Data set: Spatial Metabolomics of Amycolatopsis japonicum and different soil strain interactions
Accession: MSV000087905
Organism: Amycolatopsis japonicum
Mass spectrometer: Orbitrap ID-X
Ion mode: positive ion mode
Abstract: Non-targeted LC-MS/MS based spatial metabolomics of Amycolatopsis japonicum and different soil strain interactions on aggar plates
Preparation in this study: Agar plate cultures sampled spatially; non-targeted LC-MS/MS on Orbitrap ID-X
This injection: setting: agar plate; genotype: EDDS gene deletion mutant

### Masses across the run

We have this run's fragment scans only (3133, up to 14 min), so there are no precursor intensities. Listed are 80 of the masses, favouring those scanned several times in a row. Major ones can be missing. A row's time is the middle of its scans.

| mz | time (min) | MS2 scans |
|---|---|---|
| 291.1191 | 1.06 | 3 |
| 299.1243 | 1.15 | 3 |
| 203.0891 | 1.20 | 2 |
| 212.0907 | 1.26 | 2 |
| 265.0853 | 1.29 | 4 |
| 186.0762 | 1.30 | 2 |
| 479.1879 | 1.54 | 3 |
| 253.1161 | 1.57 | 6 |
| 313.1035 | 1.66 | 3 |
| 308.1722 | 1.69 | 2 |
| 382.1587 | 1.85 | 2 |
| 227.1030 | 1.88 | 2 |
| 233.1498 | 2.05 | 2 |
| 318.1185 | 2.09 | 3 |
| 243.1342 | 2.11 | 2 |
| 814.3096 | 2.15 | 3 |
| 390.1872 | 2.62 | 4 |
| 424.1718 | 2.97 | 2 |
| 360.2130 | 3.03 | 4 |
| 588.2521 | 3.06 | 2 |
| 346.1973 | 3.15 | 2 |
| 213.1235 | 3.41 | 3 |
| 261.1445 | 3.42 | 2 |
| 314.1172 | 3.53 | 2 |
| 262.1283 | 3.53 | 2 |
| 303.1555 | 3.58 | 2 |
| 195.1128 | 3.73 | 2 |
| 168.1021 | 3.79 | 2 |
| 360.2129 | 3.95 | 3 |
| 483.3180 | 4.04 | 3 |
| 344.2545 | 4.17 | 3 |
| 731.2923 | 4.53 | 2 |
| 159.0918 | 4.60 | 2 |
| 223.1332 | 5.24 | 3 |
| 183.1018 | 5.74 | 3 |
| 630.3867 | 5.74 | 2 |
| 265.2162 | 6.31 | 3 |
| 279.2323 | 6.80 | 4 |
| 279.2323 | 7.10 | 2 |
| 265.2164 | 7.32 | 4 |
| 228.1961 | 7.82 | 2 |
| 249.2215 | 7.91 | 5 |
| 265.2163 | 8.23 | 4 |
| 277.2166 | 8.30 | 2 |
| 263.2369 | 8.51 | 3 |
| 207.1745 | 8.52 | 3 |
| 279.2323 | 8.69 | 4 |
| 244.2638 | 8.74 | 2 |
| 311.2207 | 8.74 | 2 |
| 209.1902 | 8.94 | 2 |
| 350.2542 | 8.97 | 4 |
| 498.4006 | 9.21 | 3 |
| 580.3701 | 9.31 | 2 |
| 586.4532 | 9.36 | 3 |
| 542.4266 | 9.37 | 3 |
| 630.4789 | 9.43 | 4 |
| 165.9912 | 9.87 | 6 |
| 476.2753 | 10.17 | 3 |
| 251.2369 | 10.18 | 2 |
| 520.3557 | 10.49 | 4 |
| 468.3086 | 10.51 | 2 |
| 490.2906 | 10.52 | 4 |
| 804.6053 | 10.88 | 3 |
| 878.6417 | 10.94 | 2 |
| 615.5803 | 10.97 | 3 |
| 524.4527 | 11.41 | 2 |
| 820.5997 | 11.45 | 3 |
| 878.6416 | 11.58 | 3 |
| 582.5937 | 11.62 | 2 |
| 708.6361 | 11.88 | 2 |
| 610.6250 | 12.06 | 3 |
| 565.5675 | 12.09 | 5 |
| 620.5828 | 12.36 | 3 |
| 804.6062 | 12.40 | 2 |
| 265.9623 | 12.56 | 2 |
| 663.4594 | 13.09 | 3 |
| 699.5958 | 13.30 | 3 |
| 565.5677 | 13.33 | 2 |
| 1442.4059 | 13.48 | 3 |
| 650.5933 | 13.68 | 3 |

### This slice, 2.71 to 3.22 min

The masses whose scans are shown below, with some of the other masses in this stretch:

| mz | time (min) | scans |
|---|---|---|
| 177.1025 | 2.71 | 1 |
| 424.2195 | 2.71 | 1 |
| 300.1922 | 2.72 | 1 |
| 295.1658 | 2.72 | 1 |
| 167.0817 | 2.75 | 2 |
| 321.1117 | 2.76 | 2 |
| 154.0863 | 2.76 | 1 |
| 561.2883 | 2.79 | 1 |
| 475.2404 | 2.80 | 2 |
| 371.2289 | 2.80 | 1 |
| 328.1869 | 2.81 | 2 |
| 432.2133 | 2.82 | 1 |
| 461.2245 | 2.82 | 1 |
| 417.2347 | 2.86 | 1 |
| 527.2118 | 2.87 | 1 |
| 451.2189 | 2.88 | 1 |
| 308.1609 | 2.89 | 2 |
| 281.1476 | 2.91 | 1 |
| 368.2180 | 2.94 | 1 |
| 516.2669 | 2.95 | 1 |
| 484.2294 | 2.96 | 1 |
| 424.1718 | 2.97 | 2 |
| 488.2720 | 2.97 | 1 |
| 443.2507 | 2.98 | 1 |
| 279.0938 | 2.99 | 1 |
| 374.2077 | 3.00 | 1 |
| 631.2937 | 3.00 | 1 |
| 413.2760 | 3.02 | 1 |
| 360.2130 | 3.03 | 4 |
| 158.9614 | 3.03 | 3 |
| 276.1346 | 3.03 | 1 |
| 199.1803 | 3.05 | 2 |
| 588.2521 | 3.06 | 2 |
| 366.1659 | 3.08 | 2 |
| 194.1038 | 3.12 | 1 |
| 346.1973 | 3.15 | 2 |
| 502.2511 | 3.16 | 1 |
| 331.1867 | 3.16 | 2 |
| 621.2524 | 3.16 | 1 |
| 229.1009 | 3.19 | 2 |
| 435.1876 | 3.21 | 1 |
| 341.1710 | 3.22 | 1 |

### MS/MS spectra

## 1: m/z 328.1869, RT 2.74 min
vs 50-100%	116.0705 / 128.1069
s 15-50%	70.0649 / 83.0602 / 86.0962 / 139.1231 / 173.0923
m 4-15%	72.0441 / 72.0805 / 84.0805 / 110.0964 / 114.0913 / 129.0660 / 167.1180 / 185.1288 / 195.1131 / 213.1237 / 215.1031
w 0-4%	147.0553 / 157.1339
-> Ion C15H26N3O5+, likely [M+H]+ of C15H25N3O5; structure open.
Annotated peaks:
  70.0649: C4H8N+
  72.0441: C3H6NO+
  72.0805: C4H10N+
  83.0602: C4H7N2+
  84.0805: C5H10N+
  86.0962: C5H12N+
  110.0964: C7H12N+
  114.0913: C6H12NO+
  116.0705: C5H10NO2+
  128.1069: C7H14NO+
  129.0660: C5H9N2O2+ (C10H17NO3 lost)
  139.1231: C8H15N2+ (C7H11NO5 lost)
  167.1180: C9H15N2O+ (C6H11NO4 lost)
  173.0923: C7H13N2O3+ (C8H13NO2 lost)
  185.1288: C9H17N2O2+ (C6H9NO3 lost)
  195.1131: C10H15N2O2+ (C5H11NO3 lost)
  213.1237: C10H17N2O3+ (C5H9NO2 lost)
  215.1031: C9H15N2O4+ (C6H11NO lost)

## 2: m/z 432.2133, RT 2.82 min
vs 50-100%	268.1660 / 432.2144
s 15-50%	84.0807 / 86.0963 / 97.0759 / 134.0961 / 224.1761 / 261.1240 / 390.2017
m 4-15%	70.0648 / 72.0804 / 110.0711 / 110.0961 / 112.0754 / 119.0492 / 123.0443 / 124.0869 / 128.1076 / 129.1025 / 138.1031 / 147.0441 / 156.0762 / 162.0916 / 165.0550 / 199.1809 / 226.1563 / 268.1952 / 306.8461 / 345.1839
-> Candidate ion formulas, none certain: C22H30N3O6+, score 0.67. If right, neutral C22H29N3O6, [M+H]+. Under C22H30N3O6+: assigned ions: 390.2017 C20H28N3O5+, 268.1660 C13H22N3O3+, 261.1240 C14H17N2O3+, 224.1761 C12H22N3O+, 199.1809 C11H23N2O+, 165.0550 C9H9O3+, 162.0916 C10H12NO+, 156.0762 C6H10N3O2+, 147.0441 C9H7O2+, 138.1031 C7H12N3+, 134.0961 C9H12N+, 129.1025 C6H13N2O+, 128.1076 C7H14NO+, 124.0869 C6H10N3+, 123.0443 C7H7O2+, 119.0492 C8H7O+, 112.0754 C6H10NO+, 110.0961 C7H12N+, 110.0711 C5H8N3+, 97.0759 C5H9N2+, 86.0963 C5H12N+, 84.0807 C5H10N+, 72.0804 C4H10N+, 70.0648 C4H8N+. Neutral losses: C2H2O to 390.2017.

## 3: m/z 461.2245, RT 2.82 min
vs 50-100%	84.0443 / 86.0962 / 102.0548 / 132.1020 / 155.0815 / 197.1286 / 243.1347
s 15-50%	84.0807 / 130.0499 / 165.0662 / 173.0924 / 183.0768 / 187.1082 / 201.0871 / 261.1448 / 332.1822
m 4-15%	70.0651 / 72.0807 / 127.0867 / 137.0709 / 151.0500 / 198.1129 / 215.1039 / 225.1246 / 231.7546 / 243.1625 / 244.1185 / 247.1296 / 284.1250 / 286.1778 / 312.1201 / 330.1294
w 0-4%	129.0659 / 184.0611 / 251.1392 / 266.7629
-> Ion C19H33N4O9+, likely [M+H]+ of C19H32N4O9; structure open. Likely class: Polypeptides.
Annotated peaks:
  70.0651: C4H8N+
  72.0807: C4H10N+
  84.0443: C4H6NO+
  84.0807: C5H10N+
  86.0962: C5H12N+
  102.0548: C4H8NO2+
  127.0867: C6H11N2O+
  130.0499: C5H8NO3+
  132.1020: C6H14NO2+
  137.0709: C7H9N2O+
  151.0500: C7H7N2O2+
  155.0815: C7H11N2O2+
  165.0662: C8H9N2O2+
  173.0924: C7H13N2O3+
  183.0768: C8H11N2O3+
  187.1082: C8H15N2O3+
  197.1286: C10H17N2O2+
  198.1129: C10H16NO3+
  201.0871: C8H13N2O4+
  244.1185: C11H18NO5+
  247.1296: C10H19N2O5+
  261.1448: C11H21N2O5+
  312.1201: C15H20O7+•
  330.1294: C13H20N3O7+ (C6H13NO2 lost)
  332.1822: C14H26N3O6+ (C5H7NO3 lost)

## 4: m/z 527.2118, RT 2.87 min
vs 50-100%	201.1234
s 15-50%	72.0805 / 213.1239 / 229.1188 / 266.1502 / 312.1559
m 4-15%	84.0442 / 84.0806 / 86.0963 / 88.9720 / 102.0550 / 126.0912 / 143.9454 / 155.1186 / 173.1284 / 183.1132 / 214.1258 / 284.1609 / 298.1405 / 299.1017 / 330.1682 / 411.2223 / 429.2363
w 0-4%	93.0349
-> Ion C19H36N4O11P+, likely [M+H]+ of C19H35N4O11P; structure open.
Annotated peaks:
  72.0805: C4H10N+
  84.0442: C4H6NO+
  84.0806: C5H10N+
  86.0963: C5H12N+
  102.0550: C4H8NO2+
  126.0912: C7H12NO+
  155.1186: C8H15N2O+
  173.1284: C8H17N2O2+
  183.1132: C9H15N2O2+
  201.1234: C9H17N2O3+
  266.1502: C13H20N3O3+
  299.1017: C16H15N2O4+

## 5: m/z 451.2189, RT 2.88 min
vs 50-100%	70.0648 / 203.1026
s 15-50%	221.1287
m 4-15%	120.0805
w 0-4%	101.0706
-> Ion formula C21H31N4O7+; adduct and structure open. Likely class: Polypeptides.
Annotated peaks:
  70.0648: C4H8N+
  120.0805: C8H10N+
  203.1026: C8H15N2O4+
  221.1287: C12H17N2O2+

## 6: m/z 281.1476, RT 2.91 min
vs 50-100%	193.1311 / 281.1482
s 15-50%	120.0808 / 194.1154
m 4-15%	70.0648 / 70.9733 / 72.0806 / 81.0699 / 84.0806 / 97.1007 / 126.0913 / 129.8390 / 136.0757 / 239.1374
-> Ion C12H22N2NaO4+, likely [M+Na]+ of C12H22N2O4; structure open. Likely class: Carboxylic acids and derivatives.
Structure candidates for C12H22N2O4 [M+Na]+, most likely first:
  CCCC(=O)NCCCCC(NC(C)=O)C(=O)O (in silico) (0.12)
  CC(=O)NCCCCCCC(NC(C)=O)C(=O)O (in silico) (0.03)
  other (0.85)
Annotated peaks:
  70.0648: C4H8N+
  72.0806: C4H10N+
  81.0699: C6H9+
  84.0806: C5H10N+ (C7H12NNaO4 lost)
  97.1007: C7H13+ (C5H9N2NaO4 lost)
  120.0808: C8H10N+
  126.0913: C7H12NO+ (C5H10NNaO3 lost)
  136.0757: C8H10NO+
  193.1311: C9H18N2NaO+ (C3H4O3 lost)
  194.1154: C9H17NNaO2+ (C3H5NO2 lost)
  281.1482: precursor

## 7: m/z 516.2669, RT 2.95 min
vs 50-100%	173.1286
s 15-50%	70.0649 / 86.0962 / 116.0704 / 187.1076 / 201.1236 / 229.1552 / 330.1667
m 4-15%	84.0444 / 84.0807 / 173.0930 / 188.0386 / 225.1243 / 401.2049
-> Ion C22H38N5O9+, likely [M+H]+ of C22H37N5O9; structure open. Likely class: Polypeptides.
Annotated peaks:
  70.0649: C4H8N+
  84.0444: C4H6NO+
  84.0807: C5H10N+
  86.0962: C5H12N+
  116.0704: C5H10NO2+
  173.1286: C8H17N2O2+
  187.1076: C8H15N2O3+
  201.1236: C9H17N2O3+
  229.1552: C11H21N2O3+

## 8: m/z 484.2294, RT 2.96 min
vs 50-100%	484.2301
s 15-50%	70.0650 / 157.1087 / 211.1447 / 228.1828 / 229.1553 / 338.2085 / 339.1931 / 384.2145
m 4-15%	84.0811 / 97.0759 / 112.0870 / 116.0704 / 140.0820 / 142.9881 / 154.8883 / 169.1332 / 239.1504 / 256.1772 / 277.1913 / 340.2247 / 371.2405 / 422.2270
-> By mass alone: 169.1332 C9H17N2O+, 140.0820 C6H10N3O+, 116.0704 C5H10NO2+, 112.0870 C5H10N3+, 97.0759 C5H9N2+, 84.0811 C5H10N+, 70.0650 C4H8N+.

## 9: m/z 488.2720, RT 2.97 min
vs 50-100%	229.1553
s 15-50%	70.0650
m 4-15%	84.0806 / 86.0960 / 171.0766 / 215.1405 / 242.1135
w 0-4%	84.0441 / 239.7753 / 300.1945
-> By mass alone: 171.0766 C7H11N2O3+, 86.0960 C5H12N+, 84.0806 C5H10N+, 70.0650 C4H8N+.

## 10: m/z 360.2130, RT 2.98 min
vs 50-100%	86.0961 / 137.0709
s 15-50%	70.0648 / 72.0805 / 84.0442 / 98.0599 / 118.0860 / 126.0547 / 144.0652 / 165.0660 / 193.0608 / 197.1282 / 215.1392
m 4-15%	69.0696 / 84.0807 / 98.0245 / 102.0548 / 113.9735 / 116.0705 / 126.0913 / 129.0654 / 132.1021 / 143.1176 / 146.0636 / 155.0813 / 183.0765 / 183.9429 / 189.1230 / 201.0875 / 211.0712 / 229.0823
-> Ion C16H30N3O6+, likely [M+H]+ of C16H29N3O6; structure open.
Structure candidates for C16H29N3O6 [M+H]+, most likely first:
  Ile-Glu-Val, CCC(C)C(N)C(=O)NC(CCC(=O)O)C(=O)NC(C(=O)O)C(C)C (0.14)
  Glu-Ile-Val, CCC(C)C(NC(=O)C(N)CCC(=O)O)C(=O)NC(C(=O)O)C(C)C (0.13)
  Leu-Glu-Val, CC(C)CC(N)C(=O)NC(CCC(=O)O)C(=O)NC(C(=O)O)C(C)C (0.11)
  other (0.62)
Annotated peaks:
  69.0696: C5H9+
  70.0648: C4H8N+
  72.0805: C4H10N+
  84.0442: C4H6NO+
  84.0807: C5H10N+
  86.0961: C5H12N+
  98.0245: C4H4NO2+
  98.0599: C5H8NO+
  102.0548: C4H8NO2+
  116.0705: C5H10NO2+
  118.0860: C5H12NO2+
  126.0547: C6H8NO2+
  126.0913: C7H12NO+
  129.0654: C5H9N2O2+
  132.1021: C6H14NO2+
  137.0709: C7H9N2O+
  143.1176: C7H15N2O+
  144.0652: C6H10NO3+
  155.0813: C7H11N2O2+
  165.0660: C8H9N2O2+
  183.0765: C8H11N2O3+ (C8H19NO3 lost)
  189.1230: C8H17N2O3+ (C8H13NO3 lost)
  193.0608: C9H9N2O3+
  197.1282: C10H17N2O2+ (C6H13NO4 lost)
  201.0875: C8H13N2O4+ (C8H17NO2 lost)
  215.1392: C10H19N2O3+ (C6H11NO3 lost)
  229.0823: C9H13N2O5+ (C7H17NO lost)

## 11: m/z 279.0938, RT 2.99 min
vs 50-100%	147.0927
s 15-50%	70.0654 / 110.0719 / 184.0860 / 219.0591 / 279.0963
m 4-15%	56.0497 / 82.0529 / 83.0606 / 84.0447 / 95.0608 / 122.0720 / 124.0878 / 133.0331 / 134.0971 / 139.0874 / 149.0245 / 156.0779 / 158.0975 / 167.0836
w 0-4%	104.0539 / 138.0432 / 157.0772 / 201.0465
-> By mass alone: 95.0608 C5H7N2+, 84.0447 C4H6NO+, 83.0606 C4H7N2+, 70.0654 C4H8N+, 56.0497 C3H6N+.

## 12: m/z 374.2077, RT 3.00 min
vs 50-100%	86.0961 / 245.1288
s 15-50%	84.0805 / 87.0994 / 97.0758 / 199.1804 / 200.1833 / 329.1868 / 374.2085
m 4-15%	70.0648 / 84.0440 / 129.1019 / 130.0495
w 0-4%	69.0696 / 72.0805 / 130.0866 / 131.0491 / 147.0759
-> Best ion formula, uncertain: C20H28N3O4+.
Annotated peaks:
  70.0648: C4H8N+
  84.0440: C4H6NO+
  84.0805: C5H10N+
  86.0961: C5H12N+
  97.0758: C5H9N2+
  129.1019: C6H13N2O+
  130.0495: C5H8NO3+
  199.1804: C11H23N2O+ (C9H5NO3 lost)
  245.1288: C14H17N2O2+ (C6H11NO2 lost)
  329.1868: C19H25N2O3+ (CH3NO lost)
  374.2085: precursor

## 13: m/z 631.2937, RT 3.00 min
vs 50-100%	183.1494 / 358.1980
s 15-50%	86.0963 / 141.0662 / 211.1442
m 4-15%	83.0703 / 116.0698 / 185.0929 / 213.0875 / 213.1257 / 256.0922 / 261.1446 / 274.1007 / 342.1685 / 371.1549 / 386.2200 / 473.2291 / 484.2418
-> By mass alone: 141.0662 C6H9N2O2+, 86.0963 C5H12N+.

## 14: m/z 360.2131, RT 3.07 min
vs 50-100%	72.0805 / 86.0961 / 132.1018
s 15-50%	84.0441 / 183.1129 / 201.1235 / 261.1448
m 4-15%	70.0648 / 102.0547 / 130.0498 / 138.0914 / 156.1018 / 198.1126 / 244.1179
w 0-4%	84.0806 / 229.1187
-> Tentatively Glu-Val-Leu, CC(C)CC(NC(=O)C(NC(=O)C(N)CCC(=O)O)C(C)C)C(=O)O or a related isomer (C16H29N3O6, [M+H]+). Likely class: Polypeptides.
Annotated peaks:
  70.0648: C4H8N+
  72.0805: C4H10N+
  84.0441: C4H6NO+
  86.0961: C5H12N+
  102.0547: C4H8NO2+
  130.0498: C5H8NO3+
  132.1018: C6H14NO2+
  138.0914: C8H12NO+
  156.1018: C8H14NO2+
  183.1129: C9H15N2O2+ (C7H15NO4 lost)
  198.1126: C10H16NO3+ (C6H14N2O3 lost)
  201.1235: C9H17N2O3+ (C7H13NO3 lost)
  244.1179: C11H18NO5+ (C5H12N2O lost)
  261.1448: C11H21N2O5+ (C5H9NO lost)

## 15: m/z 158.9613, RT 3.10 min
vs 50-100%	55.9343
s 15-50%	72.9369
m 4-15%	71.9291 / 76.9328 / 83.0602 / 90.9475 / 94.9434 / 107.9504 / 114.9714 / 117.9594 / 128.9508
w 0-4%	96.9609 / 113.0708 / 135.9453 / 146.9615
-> Likely salt cluster ion.

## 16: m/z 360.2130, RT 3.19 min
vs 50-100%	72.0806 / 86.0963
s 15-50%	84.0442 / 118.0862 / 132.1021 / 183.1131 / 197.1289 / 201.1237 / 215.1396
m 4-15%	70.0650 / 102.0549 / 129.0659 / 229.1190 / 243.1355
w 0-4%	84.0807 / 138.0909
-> Tentatively Glu-Val-Leu, CC(C)CC(NC(=O)C(NC(=O)C(N)CCC(=O)O)C(C)C)C(=O)O or a related isomer (C16H29N3O6, [M+H]+). Likely class: Polypeptides.
Annotated peaks:
  70.0650: C4H8N+
  72.0806: C4H10N+
  84.0442: C4H6NO+
  86.0963: C5H12N+
  102.0549: C4H8NO2+
  118.0862: C5H12NO2+
  129.0659: C5H9N2O2+
  132.1021: C6H14NO2+
  183.1131: C9H15N2O2+ (C7H15NO4 lost)
  197.1289: C10H17N2O2+ (C6H13NO4 lost)
  201.1237: C9H17N2O3+ (C7H13NO3 lost)
  215.1396: C10H19N2O3+ (C6H11NO3 lost)
  229.1190: C10H17N2O4+ (C6H13NO2 lost)

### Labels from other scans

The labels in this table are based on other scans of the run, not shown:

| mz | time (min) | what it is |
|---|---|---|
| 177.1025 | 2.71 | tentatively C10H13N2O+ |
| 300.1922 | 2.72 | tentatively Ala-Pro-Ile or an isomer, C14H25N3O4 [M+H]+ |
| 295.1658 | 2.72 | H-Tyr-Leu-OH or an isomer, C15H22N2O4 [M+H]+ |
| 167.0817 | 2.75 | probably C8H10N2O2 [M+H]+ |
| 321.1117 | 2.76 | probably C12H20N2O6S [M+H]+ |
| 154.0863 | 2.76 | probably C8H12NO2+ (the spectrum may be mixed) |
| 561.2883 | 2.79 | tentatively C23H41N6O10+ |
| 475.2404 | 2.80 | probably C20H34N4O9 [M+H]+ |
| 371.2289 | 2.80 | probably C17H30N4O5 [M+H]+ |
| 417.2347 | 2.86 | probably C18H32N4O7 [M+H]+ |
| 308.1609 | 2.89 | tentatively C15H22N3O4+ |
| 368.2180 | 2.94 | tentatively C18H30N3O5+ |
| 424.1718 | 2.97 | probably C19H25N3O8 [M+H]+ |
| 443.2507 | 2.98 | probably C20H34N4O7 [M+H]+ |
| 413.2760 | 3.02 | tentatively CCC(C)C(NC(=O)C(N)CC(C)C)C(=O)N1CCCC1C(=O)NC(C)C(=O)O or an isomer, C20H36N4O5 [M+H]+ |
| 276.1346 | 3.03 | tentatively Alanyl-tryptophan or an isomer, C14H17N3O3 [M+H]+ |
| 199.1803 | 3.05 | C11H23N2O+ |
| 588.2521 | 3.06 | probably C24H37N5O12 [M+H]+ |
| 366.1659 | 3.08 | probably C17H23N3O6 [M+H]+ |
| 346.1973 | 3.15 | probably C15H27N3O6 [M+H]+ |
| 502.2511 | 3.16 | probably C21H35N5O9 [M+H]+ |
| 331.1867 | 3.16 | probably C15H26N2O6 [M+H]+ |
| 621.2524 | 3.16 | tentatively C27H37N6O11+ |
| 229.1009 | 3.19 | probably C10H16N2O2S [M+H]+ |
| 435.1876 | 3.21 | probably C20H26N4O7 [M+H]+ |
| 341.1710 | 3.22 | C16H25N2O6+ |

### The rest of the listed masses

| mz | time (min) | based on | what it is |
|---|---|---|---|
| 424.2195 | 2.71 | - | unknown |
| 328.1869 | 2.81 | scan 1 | probably C15H25N3O5 [M+H]+ |
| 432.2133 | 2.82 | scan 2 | unknown |
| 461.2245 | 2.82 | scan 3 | probably C19H32N4O9 [M+H]+ |
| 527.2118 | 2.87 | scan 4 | probably C19H35N4O11P [M+H]+ |
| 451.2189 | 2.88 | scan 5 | C21H31N4O7+ |
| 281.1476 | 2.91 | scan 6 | probably C12H22N2O4 [M+Na]+ |
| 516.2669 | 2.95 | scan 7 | probably C22H37N5O9 [M+H]+ |
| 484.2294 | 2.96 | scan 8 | unknown |
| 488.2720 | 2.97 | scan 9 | unknown |
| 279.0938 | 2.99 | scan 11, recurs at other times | unknown (perhaps background, or a peak's tail) |
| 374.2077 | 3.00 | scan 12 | tentatively C20H28N3O4+ |
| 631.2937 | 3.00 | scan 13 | unknown |
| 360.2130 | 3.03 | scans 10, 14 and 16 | tentatively Glu-Val-Leu or an isomer, C16H29N3O6 [M+H]+ |
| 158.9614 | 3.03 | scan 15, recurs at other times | probably a salt cluster ion (perhaps background, or a peak's tail) |
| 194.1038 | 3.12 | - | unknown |